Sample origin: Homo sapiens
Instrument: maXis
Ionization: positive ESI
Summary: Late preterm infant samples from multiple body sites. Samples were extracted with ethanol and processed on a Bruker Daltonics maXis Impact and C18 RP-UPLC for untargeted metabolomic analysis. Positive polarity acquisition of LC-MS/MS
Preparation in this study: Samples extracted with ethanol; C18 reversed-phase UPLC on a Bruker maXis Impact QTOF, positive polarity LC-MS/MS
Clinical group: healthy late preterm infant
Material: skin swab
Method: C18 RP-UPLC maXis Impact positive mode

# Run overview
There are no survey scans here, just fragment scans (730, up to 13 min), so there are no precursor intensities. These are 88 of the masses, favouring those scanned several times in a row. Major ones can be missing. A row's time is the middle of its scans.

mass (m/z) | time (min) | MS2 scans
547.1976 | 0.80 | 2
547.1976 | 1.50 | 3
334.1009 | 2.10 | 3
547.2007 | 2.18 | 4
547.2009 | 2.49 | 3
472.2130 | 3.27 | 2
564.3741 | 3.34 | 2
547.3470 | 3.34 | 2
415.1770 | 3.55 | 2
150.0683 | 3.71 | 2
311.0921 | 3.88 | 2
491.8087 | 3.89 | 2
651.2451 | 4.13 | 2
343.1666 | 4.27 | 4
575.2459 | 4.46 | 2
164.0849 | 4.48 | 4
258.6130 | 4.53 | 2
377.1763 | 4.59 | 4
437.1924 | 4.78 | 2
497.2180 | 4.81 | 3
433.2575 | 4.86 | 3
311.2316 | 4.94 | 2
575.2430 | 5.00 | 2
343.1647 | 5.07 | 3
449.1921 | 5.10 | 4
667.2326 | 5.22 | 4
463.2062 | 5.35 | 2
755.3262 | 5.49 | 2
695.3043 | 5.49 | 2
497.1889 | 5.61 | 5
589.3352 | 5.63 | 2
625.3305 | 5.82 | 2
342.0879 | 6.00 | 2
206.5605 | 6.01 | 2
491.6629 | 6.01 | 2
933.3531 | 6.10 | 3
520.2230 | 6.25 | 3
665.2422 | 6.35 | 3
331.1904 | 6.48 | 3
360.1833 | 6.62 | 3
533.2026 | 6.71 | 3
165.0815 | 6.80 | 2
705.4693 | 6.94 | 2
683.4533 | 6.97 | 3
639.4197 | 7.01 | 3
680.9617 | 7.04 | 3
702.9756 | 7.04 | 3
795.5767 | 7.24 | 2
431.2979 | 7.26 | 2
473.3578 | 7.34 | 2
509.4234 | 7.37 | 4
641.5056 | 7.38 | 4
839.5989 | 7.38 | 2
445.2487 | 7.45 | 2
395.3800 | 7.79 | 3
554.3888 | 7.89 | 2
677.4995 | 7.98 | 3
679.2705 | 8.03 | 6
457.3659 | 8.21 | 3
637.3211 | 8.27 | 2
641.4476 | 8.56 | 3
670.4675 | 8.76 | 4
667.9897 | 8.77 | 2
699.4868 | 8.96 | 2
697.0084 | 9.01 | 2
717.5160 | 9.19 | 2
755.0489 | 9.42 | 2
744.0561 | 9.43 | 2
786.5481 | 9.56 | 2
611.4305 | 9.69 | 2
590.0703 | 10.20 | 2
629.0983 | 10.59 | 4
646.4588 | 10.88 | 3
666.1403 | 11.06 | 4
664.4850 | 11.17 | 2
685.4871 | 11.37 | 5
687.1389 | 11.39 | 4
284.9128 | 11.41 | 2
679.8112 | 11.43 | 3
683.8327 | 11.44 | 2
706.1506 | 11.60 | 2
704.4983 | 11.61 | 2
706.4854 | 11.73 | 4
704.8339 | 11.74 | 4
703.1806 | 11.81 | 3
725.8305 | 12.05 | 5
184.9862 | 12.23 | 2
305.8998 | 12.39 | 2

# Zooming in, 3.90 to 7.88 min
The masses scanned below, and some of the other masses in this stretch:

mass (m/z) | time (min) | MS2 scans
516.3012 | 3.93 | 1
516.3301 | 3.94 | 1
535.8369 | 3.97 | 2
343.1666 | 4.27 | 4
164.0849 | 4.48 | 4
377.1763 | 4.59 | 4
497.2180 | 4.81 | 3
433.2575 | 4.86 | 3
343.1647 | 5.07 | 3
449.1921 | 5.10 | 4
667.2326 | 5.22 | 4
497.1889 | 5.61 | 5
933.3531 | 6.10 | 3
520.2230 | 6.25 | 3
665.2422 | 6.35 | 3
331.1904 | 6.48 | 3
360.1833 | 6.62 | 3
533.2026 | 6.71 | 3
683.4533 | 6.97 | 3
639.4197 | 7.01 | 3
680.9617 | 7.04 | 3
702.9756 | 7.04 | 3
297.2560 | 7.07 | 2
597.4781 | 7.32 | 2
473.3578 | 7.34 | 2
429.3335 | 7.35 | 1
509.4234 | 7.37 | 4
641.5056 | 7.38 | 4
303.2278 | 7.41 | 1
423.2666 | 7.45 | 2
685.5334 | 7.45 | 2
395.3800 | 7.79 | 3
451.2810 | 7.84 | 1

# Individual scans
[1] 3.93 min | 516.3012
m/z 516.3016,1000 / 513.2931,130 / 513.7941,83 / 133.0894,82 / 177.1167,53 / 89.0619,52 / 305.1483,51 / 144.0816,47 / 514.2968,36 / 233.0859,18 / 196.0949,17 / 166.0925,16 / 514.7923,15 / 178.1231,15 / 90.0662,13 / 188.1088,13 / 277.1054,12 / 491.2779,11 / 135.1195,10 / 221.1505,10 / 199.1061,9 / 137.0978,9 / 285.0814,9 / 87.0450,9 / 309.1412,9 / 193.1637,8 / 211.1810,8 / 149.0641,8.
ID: Ion formula C26H46NO7S+; adduct and structure open. This scan alone may not settle the call.

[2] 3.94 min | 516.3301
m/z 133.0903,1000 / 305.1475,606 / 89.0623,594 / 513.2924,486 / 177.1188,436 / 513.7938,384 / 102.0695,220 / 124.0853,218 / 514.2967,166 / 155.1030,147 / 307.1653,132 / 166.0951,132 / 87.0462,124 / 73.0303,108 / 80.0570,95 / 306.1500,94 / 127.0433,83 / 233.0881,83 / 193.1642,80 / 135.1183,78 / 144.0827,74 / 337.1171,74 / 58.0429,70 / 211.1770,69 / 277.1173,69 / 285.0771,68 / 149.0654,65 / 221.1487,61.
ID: Small ions: 135.1183 C10H15+, 73.0303 C3H5O2+.

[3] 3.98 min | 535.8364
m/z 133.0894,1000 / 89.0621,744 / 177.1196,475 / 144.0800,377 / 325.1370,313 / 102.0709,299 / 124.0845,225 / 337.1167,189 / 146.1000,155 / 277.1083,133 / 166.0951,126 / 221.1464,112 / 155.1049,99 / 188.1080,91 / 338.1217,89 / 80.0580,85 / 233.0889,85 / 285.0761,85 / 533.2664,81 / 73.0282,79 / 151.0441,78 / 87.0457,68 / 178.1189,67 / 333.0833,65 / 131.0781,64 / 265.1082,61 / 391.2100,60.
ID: Small ions: 87.0457 C4H7O2+, 73.0282 C3H5O2+.

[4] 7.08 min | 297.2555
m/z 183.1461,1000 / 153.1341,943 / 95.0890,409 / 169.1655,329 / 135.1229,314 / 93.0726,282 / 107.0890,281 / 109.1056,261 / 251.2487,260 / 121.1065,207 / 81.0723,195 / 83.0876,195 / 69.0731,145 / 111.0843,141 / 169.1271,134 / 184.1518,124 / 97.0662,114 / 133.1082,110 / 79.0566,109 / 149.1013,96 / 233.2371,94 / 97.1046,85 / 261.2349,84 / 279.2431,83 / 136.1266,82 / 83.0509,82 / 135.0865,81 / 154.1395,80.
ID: Mass differences fit CH2O2 to 251.2487. Small ions: 83.0876 C6H11+, 83.0509 C5H7O+.

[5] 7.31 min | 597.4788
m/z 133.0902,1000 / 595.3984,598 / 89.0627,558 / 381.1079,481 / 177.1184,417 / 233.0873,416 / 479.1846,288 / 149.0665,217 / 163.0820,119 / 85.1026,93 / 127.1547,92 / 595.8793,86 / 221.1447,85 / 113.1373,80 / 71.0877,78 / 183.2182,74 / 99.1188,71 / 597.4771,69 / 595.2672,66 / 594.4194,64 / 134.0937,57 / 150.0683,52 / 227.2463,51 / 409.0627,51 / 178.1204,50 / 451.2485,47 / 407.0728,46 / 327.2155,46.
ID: Small ions: 99.1188 C7H15+, 85.1026 C6H13+.

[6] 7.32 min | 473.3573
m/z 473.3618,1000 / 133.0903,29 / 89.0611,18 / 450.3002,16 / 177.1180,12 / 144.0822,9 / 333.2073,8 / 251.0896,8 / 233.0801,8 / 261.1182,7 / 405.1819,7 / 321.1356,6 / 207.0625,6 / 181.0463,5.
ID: Tentative composition C30H49O4+. This scan alone may not settle the call.

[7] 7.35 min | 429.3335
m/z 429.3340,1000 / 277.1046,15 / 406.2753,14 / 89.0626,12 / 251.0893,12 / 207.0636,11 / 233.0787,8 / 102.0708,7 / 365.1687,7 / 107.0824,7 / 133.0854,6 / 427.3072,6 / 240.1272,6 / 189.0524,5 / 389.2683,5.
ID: Tentative composition C23H45N2O5+. Another ion of the same compound would help confirm this.

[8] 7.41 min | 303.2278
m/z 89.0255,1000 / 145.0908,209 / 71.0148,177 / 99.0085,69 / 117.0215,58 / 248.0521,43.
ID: Candidate ion formulas, none certain: C15H31N2O4+, score 0.53. Top candidate: [M+H]+ of C15H30N2O4. Under C15H31N2O4+: assigned product ions: 99.0085 C4H3O3+, 71.0148 C3H3O2+.

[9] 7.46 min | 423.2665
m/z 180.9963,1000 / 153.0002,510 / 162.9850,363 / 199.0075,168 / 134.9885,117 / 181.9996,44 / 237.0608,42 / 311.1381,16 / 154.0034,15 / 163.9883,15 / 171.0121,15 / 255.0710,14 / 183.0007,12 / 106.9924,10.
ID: Candidate ion formulas, none certain: C23H39N2O3S+, score 0.13.

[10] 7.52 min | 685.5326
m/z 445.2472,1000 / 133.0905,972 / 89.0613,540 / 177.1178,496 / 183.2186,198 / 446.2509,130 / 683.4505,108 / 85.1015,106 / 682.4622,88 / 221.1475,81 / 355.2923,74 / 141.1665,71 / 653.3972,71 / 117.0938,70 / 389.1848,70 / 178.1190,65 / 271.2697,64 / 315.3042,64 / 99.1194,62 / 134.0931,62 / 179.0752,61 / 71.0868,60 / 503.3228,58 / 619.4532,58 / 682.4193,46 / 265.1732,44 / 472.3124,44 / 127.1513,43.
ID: Small ions: 89.0613 C4H9O2+, 85.1015 C6H13+, 71.0868 C5H11+. Often a marker: 89.0613 (polyethylene glycol unit); isomers are possible.

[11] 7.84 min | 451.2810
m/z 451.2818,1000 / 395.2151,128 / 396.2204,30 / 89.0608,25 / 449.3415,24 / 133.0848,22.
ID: Tentative composition C27H40NaO4+. Another ion of the same compound would help confirm this.

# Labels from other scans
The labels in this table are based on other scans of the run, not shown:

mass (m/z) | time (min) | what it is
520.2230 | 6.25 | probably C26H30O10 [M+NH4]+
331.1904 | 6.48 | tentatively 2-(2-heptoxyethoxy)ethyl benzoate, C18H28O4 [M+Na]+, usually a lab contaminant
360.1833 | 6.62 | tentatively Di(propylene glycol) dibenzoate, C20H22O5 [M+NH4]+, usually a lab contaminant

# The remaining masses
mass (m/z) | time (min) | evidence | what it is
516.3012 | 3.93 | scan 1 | probably C26H46NO7S+, in a PEG-type series, so probably a contaminant
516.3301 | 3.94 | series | likely an ethoxylated polymer, one of a series 44.026 Da apart in neutral mass
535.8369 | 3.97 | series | likely an ethoxylated polymer, one of a series 44.026 Da apart in neutral mass
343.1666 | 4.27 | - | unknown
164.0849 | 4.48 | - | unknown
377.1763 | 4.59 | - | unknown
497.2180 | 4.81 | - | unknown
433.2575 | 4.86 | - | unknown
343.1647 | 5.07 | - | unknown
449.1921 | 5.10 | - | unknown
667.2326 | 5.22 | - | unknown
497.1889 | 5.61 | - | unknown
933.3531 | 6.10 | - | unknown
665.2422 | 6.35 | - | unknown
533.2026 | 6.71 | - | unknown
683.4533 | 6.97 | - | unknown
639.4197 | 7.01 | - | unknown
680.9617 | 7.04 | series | likely an ethoxylated polymer, one of a series 44.026 Da apart in neutral mass
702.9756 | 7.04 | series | likely an ethoxylated polymer, one of a series 44.026 Da apart in neutral mass
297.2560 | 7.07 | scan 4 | unknown
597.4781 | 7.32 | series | likely an ethoxylated polymer, one of a series 44.026 Da apart in neutral mass
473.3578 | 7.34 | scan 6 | tentatively C30H49O4+
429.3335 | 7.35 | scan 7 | tentatively C23H45N2O5+
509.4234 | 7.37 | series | likely an ethoxylated polymer, one of a series 44.026 Da apart in neutral mass
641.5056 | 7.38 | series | likely an ethoxylated polymer, one of a series 44.026 Da apart in neutral mass
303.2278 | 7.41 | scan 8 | unknown
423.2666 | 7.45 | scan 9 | unknown
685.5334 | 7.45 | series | likely an ethoxylated polymer, one of a series 44.026 Da apart in neutral mass
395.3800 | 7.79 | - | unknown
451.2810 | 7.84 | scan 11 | tentatively C27H40NaO4+